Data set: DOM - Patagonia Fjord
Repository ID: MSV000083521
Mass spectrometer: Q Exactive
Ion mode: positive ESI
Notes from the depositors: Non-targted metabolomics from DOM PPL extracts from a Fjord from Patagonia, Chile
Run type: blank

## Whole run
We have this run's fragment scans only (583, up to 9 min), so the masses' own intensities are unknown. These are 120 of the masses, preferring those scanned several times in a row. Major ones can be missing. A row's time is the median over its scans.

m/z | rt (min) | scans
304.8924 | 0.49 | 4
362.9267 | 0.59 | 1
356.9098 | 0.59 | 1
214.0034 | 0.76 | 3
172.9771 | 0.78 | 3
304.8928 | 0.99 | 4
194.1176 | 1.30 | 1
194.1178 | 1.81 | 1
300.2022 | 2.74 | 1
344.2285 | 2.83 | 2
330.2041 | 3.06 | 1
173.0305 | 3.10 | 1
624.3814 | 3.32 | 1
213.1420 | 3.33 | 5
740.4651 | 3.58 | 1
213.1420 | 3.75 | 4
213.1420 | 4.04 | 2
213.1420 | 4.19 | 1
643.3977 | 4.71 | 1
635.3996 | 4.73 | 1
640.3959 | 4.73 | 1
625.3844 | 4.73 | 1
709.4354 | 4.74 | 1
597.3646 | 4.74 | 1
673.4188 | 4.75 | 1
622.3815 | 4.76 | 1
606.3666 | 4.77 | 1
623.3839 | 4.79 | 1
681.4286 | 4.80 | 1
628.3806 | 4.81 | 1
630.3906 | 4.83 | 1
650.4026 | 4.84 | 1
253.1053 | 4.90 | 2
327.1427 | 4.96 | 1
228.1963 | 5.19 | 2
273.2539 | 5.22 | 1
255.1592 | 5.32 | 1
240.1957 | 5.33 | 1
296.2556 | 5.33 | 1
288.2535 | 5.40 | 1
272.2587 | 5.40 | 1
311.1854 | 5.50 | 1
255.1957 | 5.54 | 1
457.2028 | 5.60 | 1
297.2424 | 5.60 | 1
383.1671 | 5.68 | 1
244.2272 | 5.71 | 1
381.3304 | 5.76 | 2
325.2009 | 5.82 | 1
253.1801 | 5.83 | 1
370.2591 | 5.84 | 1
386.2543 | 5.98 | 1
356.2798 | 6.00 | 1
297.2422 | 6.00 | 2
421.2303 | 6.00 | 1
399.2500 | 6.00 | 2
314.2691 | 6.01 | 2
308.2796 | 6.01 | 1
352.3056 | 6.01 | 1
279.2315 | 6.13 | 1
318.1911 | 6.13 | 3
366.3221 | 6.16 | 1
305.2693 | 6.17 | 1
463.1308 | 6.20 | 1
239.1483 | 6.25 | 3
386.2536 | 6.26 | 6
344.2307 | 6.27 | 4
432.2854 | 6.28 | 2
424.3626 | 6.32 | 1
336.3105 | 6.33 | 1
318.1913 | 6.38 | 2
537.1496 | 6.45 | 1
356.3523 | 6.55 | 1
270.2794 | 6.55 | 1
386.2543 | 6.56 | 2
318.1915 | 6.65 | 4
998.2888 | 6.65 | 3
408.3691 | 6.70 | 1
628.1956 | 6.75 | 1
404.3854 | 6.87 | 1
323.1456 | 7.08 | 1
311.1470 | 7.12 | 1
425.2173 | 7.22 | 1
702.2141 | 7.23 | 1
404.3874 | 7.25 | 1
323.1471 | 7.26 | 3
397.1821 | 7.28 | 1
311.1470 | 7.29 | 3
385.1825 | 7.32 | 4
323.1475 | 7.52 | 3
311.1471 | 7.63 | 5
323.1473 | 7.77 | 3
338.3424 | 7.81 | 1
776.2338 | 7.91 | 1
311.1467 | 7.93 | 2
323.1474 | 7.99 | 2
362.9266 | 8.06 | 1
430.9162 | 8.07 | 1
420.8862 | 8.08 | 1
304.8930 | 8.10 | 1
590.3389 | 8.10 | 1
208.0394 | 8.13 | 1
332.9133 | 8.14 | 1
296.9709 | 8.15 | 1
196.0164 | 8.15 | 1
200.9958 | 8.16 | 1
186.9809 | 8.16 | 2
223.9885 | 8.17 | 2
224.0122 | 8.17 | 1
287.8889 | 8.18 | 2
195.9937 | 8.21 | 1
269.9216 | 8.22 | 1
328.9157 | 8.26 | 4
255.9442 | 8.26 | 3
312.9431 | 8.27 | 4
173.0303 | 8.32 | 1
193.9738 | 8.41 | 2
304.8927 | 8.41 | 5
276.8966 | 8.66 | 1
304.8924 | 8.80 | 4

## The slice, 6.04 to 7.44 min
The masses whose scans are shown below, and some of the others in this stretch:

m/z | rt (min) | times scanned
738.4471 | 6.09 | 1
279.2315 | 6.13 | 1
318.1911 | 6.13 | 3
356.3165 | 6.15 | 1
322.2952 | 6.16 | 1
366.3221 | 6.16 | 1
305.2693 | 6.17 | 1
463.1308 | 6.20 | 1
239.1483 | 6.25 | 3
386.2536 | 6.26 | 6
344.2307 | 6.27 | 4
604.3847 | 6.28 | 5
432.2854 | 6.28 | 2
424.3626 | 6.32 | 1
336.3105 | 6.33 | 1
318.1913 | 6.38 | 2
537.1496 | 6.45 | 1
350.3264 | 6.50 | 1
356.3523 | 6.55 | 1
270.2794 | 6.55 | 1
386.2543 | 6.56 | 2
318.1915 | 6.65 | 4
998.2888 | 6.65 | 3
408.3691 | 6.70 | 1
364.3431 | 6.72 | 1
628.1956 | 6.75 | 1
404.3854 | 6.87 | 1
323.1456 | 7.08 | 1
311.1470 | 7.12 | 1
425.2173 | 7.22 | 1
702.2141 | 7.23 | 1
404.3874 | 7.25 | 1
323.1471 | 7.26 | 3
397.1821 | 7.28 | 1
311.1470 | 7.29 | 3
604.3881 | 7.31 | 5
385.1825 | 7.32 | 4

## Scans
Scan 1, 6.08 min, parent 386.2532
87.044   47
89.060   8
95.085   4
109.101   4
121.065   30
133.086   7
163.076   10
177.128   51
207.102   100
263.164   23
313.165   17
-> [M+NH4]+ of C20H32O6, probably Cc1cc(CCC(=O)OCCOCCOCCO)cc(C(C)(C)C)c1O. Confidence 0.79.
Ranked candidates for C20H32O6 [M+NH4]+: Cc1cc(CCC(=O)OCCOCCOCCO)cc(C(C)(C)C)c1O 0.79 | not listed 0.21
Fragment ions: 87.044: C4H7O2+ | 89.060: C4H9O2+ | 95.085: C7H11+ | 109.101: C8H13+ | 121.065: C8H9O+ | 133.086: C6H13O3+ | 163.076: C10H11O2+ | 177.128: C12H17O+ | 207.102: C12H15O3+ | 313.165: C16H25O6+ (loss of C4H11N)

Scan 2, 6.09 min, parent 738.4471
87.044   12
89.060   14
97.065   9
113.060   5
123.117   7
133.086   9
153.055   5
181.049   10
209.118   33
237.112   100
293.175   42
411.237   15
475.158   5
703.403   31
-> Candidate ion formulas, none certain: C36H70NO10P2+, score 0.18.

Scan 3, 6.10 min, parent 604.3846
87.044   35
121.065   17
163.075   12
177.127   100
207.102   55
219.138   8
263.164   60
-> [M+NH4]+ of C34H50O8, probably Cc1cc(CCC(=O)OCCOCCOCCOC(=O)CCc2cc(C)c(O)c(C(C)(C)C)c2)cc(C(C)(C)C)c1O. Confidence 0.85. Class: Benzene and substituted derivatives.
Ranked candidates for C34H50O8 [M+NH4]+: Cc1cc(CCC(=O)OCCOCCOCCOC(=O)CCc2cc(C)c(O)c(C(C)(C)C)c2)cc(C(C)(C)C)c1O 0.85 | not listed 0.15
Fragment ions: 87.044: C4H7O2+ | 121.065: C8H9O+ | 163.075: C10H11O2+ | 177.127: C12H17O+ | 207.102: C12H15O3+ | 219.138: C14H19O2+ | 263.164: C16H23O3+

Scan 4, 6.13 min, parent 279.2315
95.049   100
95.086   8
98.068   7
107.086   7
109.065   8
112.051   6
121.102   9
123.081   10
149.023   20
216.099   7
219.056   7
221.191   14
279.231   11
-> Ion formula C18H31O2+; adduct and structure open. Confidence 0.92.
Fragment ions: 95.049: C6H7O+ | 95.086: C7H11+ | 107.086: C8H11+ | 109.065: C7H9O+ | 121.102: C9H13+ | 123.081: C8H11O+ | 221.191: C15H25O+ (loss of C3H6O) | 279.231: C18H31O2+ (precursor)

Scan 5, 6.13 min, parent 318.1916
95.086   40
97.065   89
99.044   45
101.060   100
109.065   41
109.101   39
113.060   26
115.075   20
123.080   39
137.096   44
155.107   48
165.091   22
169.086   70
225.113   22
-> Ion formula C15H28NO6+; adduct and structure open. Confidence 0.94.
Fragment ions: 95.086: C7H11+ | 97.065: C6H9O+ | 99.044: C5H7O2+ | 101.060: C5H9O2+ | 109.065: C7H9O+ | 109.101: C8H13+ | 113.060: C6H9O2+ | 115.075: C6H11O2+ | 123.080: C8H11O+ | 137.096: C9H13O+ | 155.107: C9H15O2+ | 165.091: C10H13O2+ | 169.086: C9H13O3+ | 225.113: C12H17O4+

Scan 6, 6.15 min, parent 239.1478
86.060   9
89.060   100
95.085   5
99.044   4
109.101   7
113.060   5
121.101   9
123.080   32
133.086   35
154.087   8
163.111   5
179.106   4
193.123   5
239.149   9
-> Unassigned.

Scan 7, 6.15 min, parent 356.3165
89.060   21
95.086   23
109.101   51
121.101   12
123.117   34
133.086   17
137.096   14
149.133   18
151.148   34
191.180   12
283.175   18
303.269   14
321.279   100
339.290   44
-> Ion C21H42NO3+, likely [M+NH4]+ of C21H38O3; structure open. Confidence 0.95.
Fragment ions: 95.086: C7H11+ | 109.101: C8H13+ | 121.101: C9H13+ | 123.117: C9H15+ | 137.096: C9H13O+ | 149.133: C11H17+ | 151.148: C11H19+ | 191.180: C14H23+ | 303.269: C21H35O+ (loss of 2 H2O + NH3) | 321.279: C21H37O2+ (loss of H2O + NH3) | 339.290: C21H39O3+ (loss of NH3)

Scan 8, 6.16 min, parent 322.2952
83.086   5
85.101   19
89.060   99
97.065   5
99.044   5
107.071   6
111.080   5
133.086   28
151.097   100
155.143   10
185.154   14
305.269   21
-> [M+NH4]+ of C17H36O4; a weak lead is 2-[2-(2-undecoxyethoxy)ethoxy]ethanol, CCCCCCCCCCCOCCOCCOCCO or something close to it. Confidence 0.68.
Fragment ions: 83.086: C6H11+ | 85.101: C6H13+ | 97.065: C6H9O+ | 99.044: C5H7O2+ | 107.071: C4H11O3+ | 111.080: C7H11O+ | 151.097: C6H15O4+ | 155.143: C10H19O+ | 305.269: C17H37O4+ (loss of NH3)

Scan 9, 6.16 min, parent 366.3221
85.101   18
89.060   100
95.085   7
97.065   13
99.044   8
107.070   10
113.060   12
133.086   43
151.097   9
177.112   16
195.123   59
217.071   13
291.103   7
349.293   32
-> Ion C19H44NO5+, likely [M+NH4]+ of C19H40O5; structure open. Confidence 0.97. Class: Organooxygen compounds.
Ranked candidates for C19H40O5 [M+NH4]+: 2-[2-[2-(2-undecoxyethoxy)ethoxy]ethoxy]ethanol, CCCCCCCCCCCOCCOCCOCCOCCO 0.49 | not listed 0.51
Fragment ions: 85.101: C6H13+ | 95.085: C7H11+ | 97.065: C6H9O+ | 99.044: C5H7O2+ | 107.070: C4H11O3+ | 113.060: C6H9O2+ | 151.097: C6H15O4+ | 195.123: C8H19O5+

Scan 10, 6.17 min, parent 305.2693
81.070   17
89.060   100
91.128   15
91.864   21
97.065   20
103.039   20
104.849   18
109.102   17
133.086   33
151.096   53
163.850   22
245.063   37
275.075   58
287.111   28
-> Elutes with scan 8, and the two masses fit one molecule, C17H36O4, as [M+NH4]+ there and [M+H]+ here. The ion is then C17H37O4+.
Fragment ions: 81.070: C6H9+ | 97.065: C6H9O+ | 103.039: C4H7O3+ | 109.102: C8H13+ | 151.096: C6H15O4+

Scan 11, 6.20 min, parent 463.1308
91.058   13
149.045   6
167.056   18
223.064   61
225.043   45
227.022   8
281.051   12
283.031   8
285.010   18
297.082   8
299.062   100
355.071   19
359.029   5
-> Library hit: CC1CN(c2ccc(OC(F)(F)F)cc2)CC(C)N1S(=O)(=O)c1cccc2c1CC(C(=O)O)C2; C23H25F3N2O5S; [M+H-2H2O]+.
Fragment ions: 91.058: C4H11S+ | 297.082: C20H10FN2+ | 299.062: C16H9F2N2O2+ | 355.071: C19H13F2N2OS+ | 359.029: C17H9F2N2O3S+

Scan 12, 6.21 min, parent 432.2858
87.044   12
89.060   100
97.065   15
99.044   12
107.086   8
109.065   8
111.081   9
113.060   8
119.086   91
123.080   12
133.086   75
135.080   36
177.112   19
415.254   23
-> Not annotated.

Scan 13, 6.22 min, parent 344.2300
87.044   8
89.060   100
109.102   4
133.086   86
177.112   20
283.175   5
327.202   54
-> Tentatively heptaethylene glycol, OCCOCCOCCOCCOCCOCCOCCO (C14H30O8, [M+NH4]+). Confidence 0.54. Class: Organooxygen compounds.
Ranked candidates for C14H30O8 [M+NH4]+: heptaethylene glycol, OCCOCCOCCOCCOCCOCCOCCO 0.54 | not listed 0.46
Fragment ions: 87.044: C4H7O2+ | 89.060: C4H9O2+ | 109.102: C8H13+ | 133.086: C6H13O3+ | 177.112: C8H17O4+ | 283.175: C12H27O7+ (loss of C2H7NO) | 327.202: C14H31O8+ (loss of NH3)

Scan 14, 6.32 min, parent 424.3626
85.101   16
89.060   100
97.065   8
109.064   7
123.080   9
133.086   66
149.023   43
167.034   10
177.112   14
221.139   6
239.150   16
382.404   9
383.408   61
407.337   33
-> [M+NH4]+ of C22H46O6; probably Laureth-5, CCCCCCCCCCCCOCCOCCOCCOCCOCCO or a near isomer. Confidence 0.81. Class: Organooxygen compounds.
Ranked candidates for C22H46O6 [M+NH4]+: Laureth-5, CCCCCCCCCCCCOCCOCCOCCOCCOCCO 0.37 | not listed 0.63
Fragment ions: 85.101: C6H13+ | 97.065: C6H9O+ | 109.064: C7H9O+ | 123.080: C8H11O+ | 239.150: C10H23O6+ | 407.337: C22H47O6+ (loss of NH3)

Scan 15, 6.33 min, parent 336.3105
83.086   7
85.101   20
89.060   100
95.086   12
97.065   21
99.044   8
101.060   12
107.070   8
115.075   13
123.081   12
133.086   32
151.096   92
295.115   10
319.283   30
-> [M+NH4]+ of C18H38O4; a weak lead is Triethylene Glycol Monododecyl Ether, CCCCCCCCCCCCOCCOCCOCCO or something close to it. A better scan would help confirm this. Confidence 0.58.
Fragment ions: 83.086: C6H11+ | 85.101: C6H13+ | 95.086: C7H11+ | 97.065: C6H9O+ | 99.044: C5H7O2+ | 101.060: C5H9O2+ | 107.070: C4H11O3+ | 115.075: C6H11O2+ | 123.081: C8H11O+ | 151.096: C6H15O4+

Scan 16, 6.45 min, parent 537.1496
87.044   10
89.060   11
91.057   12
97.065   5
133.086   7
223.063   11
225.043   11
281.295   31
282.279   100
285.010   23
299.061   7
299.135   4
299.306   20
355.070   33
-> Likely siloxane background ion. Confidence 0.95.

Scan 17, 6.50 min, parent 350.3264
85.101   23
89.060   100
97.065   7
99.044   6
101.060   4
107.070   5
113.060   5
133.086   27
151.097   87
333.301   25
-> [M+NH4]+ of C19H40O4; a weak lead is 2-[2-(2-tridecoxyethoxy)ethoxy]ethanol, CCCCCCCCCCCCCOCCOCCOCCO or something close to it. Confidence 0.55. Class: Organooxygen compounds.
Fragment ions: 85.101: C6H13+ | 97.065: C6H9O+ | 99.044: C5H7O2+ | 101.060: C5H9O2+ | 107.070: C4H11O3+ | 113.060: C6H9O2+ | 151.097: C6H15O4+ | 333.301: C19H41O4+ (loss of NH3)

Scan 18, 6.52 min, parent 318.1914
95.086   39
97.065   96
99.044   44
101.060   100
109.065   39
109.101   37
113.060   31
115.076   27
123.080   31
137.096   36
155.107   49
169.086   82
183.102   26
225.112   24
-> Ion formula C15H28NO6+; adduct and structure open. Confidence 0.94.
Fragment ions: 95.086: C7H11+ | 97.065: C6H9O+ | 99.044: C5H7O2+ | 101.060: C5H9O2+ | 109.065: C7H9O+ | 109.101: C8H13+ | 113.060: C6H9O2+ | 115.076: C6H11O2+ | 123.080: C8H11O+ | 137.096: C9H13O+ | 155.107: C9H15O2+ | 169.086: C9H13O3+ | 183.102: C10H15O3+ | 225.112: C12H17O4+

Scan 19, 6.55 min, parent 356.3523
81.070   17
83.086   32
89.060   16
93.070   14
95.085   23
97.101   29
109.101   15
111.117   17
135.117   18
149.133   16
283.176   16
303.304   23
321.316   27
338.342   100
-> Ion formula C22H46NO2+; adduct and structure open. Confidence 1.00. Class: Fatty Acyls.
Fragment ions: 81.070: C6H9+ | 83.086: C6H11+ | 93.070: C7H9+ | 95.085: C7H11+ | 97.101: C7H13+ | 109.101: C8H13+ | 111.117: C8H15+ | 135.117: C10H15+ | 149.133: C11H17+ | 303.304: C22H39+ (loss of 2 H2O + NH3) | 321.316: C22H41O+ (loss of H2O + NH3) | 338.342: C22H44NO+ (loss of H2O)

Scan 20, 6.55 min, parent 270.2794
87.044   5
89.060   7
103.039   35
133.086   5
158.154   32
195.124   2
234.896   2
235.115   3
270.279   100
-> Tentative composition C17H36NO+. The call may need more than this one scan.

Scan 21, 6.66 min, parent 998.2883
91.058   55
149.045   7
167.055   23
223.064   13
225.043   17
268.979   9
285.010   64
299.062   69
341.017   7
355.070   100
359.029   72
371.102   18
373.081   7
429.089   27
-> Likely siloxane background ion. Confidence 0.95.

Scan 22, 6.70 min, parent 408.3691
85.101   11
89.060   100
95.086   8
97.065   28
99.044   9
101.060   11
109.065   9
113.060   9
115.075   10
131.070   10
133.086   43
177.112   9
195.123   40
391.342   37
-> [M+NH4]+ of C22H46O5; a weak lead is 2-[2-[2-(2-tetradecoxyethoxy)ethoxy]ethoxy]ethanol, CCCCCCCCCCCCCCOCCOCCOCCOCCO or something close to it. Confidence 0.64. Class: Organooxygen compounds.
Fragment ions: 85.101: C6H13+ | 95.086: C7H11+ | 97.065: C6H9O+ | 99.044: C5H7O2+ | 101.060: C5H9O2+ | 109.065: C7H9O+ | 113.060: C6H9O2+ | 115.075: C6H11O2+ | 131.070: C6H11O3+ | 195.123: C8H19O5+ | 391.342: C22H47O5+ (loss of NH3)

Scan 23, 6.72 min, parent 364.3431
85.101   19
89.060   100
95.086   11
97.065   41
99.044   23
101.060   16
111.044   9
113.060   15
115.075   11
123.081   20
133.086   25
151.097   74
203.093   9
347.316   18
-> [M+NH4]+ of C20H42O4; a weak lead is 2-[2-(2-tetradecoxyethoxy)ethoxy]ethanol, CCCCCCCCCCCCCCOCCOCCOCCO or something close to it. Confidence 0.55. Class: Organooxygen compounds.
Fragment ions: 85.101: C6H13+ | 95.086: C7H11+ | 97.065: C6H9O+ | 99.044: C5H7O2+ | 101.060: C5H9O2+ | 113.060: C6H9O2+ | 115.075: C6H11O2+ | 123.081: C8H11O+ | 151.097: C6H15O4+ | 347.316: C20H43O4+ (loss of NH3)

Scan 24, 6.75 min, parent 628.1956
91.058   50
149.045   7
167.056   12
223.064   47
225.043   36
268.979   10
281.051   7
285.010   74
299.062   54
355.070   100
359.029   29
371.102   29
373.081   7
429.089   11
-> Likely siloxane background ion. Confidence 0.95.

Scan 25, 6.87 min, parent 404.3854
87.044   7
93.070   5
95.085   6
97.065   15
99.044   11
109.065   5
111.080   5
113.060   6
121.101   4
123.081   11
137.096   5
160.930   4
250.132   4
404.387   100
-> Candidate ion formulas, none certain: C22H50N3O3+, score 0.14.

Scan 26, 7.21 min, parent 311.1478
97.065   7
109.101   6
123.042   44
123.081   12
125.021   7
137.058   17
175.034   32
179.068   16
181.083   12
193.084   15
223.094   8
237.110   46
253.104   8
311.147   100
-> Ion C14H24NaO6+, likely [M+Na]+ of C14H24O6; structure open. Confidence 0.85.
Fragment ions: 97.065: C6H9O+ | 109.101: C8H13+ | 123.042: C5H8NaO2+ | 123.081: C8H11O+ | 125.021: C4H6NaO3+ | 137.058: C6H10NaO2+ | 179.068: C8H12NaO3+ | 181.083: C8H14NaO3+ | 193.084: C9H14NaO3+ | 223.094: C10H16NaO4+ (loss of C4H8O2) | 237.110: C11H18NaO4+ (loss of C3H6O2) | 253.104: C11H18NaO5+ (loss of C3H6O) | 311.147: C14H24NaO6+ (precursor)

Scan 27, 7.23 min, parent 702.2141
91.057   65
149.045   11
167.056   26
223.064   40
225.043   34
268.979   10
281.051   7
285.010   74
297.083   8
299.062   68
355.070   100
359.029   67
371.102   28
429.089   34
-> Likely siloxane background ion. Confidence 0.95.

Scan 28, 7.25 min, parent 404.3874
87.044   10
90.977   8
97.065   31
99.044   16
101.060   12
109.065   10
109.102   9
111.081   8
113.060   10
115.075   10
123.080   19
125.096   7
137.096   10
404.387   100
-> Unknown.

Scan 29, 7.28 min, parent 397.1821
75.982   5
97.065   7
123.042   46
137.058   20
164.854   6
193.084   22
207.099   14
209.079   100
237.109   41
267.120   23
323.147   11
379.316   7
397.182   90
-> Ion C18H30NaO8+, likely [M+Na]+ of C18H30O8; structure open. Confidence 0.97.
Fragment ions: 97.065: C6H9O+ | 123.042: C5H8NaO2+ | 137.058: C6H10NaO2+ | 193.084: C9H14NaO3+ | 207.099: C10H16NaO3+ | 209.079: C9H14NaO4+ | 237.109: C11H18NaO4+ | 267.120: C12H20NaO5+ | 323.147: C15H24NaO6+ (loss of C3H6O2) | 397.182: C18H30NaO8+ (precursor)

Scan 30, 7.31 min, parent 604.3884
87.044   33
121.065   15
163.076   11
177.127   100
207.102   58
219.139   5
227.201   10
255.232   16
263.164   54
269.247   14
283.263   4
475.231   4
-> Candidate ion formulas, none certain: C31H58NO8S+, score 0.80. Assuming C31H58NO8S+: fragments: 283.263 C18H35O2+, 269.247 C17H33O2+, 263.164 C16H23O3+, 255.232 C16H31O2+, 227.201 C14H27O2+, 219.139 C14H19O2+, 207.102 C12H15O3+, 177.127 C12H17O+, 163.076 C10H11O2+, 121.065 C8H9O+, 87.044 C4H7O2+.

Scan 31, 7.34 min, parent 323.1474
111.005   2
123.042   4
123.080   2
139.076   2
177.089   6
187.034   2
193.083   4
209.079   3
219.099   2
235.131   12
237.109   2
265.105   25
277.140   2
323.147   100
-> Ion C15H24NaO6+, likely [M+Na]+ of C15H24O6; structure open. Confidence 0.96.
Fragment ions: 111.005: C3H4NaO3+ | 123.042: C5H8NaO2+ | 123.080: C8H11O+ | 139.076: C8H11O2+ | 177.089: C9H14NaO2+ | 193.083: C9H14NaO3+ | 209.079: C9H14NaO4+ | 219.099: C11H16NaO3+ | 235.131: C12H20NaO3+ (loss of C3H4O3) | 237.109: C11H18NaO4+ (loss of C4H6O2) | 265.105: C12H18NaO5+ (loss of C3H6O) | 277.140: C14H22NaO4+ (loss of CH2O2) | 323.147: C15H24NaO6+ (precursor)

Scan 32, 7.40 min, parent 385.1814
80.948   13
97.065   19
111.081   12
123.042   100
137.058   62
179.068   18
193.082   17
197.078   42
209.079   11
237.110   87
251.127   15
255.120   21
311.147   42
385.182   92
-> No confident match or formula.

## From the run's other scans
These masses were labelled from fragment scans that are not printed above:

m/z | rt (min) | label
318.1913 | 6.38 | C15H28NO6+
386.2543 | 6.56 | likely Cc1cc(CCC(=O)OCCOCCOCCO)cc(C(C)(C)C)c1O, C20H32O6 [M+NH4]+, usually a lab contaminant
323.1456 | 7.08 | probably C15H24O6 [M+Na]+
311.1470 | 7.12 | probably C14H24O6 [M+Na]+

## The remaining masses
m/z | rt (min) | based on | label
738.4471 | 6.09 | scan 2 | unknown
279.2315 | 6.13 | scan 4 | C18H31O2+
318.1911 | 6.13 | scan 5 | C15H28NO6+
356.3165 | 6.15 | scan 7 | probably C21H38O3 [M+NH4]+
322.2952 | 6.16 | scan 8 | tentatively 2-[2-(2-undecoxyethoxy)ethoxy]ethanol or an isomer, C17H36O4 [M+NH4]+, usually a lab contaminant
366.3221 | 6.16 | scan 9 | probably C19H40O5 [M+NH4]+
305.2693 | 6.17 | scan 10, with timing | probably [M+H]+ of the molecule that gives 322.2952 (tentatively 2-[2-(2-undecoxyethoxy)ethoxy]ethanol or an isomer), usually a lab contaminant
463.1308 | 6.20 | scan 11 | putatively CC1CN(c2ccc(OC(F)(F)F)cc2)CC(C)N1S(=O)(=O)c1cccc2c1CC(C(=O)O)C2, C23H25F3N2O5S [M+H-2H2O]+
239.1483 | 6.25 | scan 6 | unknown
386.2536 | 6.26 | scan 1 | likely Cc1cc(CCC(=O)OCCOCCOCCO)cc(C(C)(C)C)c1O, C20H32O6 [M+NH4]+, usually a lab contaminant
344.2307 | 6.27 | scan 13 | tentatively heptaethylene glycol, C14H30O8 [M+NH4]+, usually a lab contaminant
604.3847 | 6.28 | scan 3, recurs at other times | likely Cc1cc(CCC(=O)OCCOCCOCCOC(=O)CCc2cc(C)c(O)c(C(C)(C)C)c2)cc(C(C)(C)C)c1O, C34H50O8 [M+NH4]+, usually a lab contaminant (perhaps background, or a peak's tail)
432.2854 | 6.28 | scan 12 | unknown
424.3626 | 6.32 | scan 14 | likely Laureth-5 or an isomer, C22H46O6 [M+NH4]+, usually a lab contaminant
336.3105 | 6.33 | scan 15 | tentatively Triethylene Glycol Monododecyl Ether or an isomer, C18H38O4 [M+NH4]+, usually a lab contaminant
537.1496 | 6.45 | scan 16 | probably a siloxane background ion
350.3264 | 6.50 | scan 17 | tentatively 2-[2-(2-tridecoxyethoxy)ethoxy]ethanol or an isomer, C19H40O4 [M+NH4]+, usually a lab contaminant
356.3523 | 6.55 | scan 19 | C22H46NO2+
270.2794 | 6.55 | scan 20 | tentatively C17H36NO+
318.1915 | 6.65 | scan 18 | C15H28NO6+
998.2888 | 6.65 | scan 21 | probably a siloxane background ion
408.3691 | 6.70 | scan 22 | tentatively 2-[2-[2-(2-tetradecoxyethoxy)ethoxy]ethoxy]ethanol or an isomer, C22H46O5 [M+NH4]+, usually a lab contaminant
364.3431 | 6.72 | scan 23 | tentatively 2-[2-(2-tetradecoxyethoxy)ethoxy]ethanol or an isomer, C20H42O4 [M+NH4]+, usually a lab contaminant
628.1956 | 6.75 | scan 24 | probably a siloxane background ion
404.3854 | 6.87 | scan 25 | unknown
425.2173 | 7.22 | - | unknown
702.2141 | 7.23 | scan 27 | probably a siloxane background ion
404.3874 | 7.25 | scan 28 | unknown
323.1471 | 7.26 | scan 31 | probably C15H24O6 [M+Na]+
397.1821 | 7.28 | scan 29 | probably C18H30O8 [M+Na]+
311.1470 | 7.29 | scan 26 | probably C14H24O6 [M+Na]+
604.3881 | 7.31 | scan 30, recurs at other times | unknown (perhaps background, or a peak's tail)
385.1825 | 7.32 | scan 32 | unknown

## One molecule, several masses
- At 6.16 min, 2 masses probably come from one molecule, tentatively 2-[2-(2-undecoxyethoxy)ethoxy]ethanol or an isomer (C17H36O4), usually a lab contaminant: 322.2952 [M+NH4]+ and 305.2693 [M+H]+.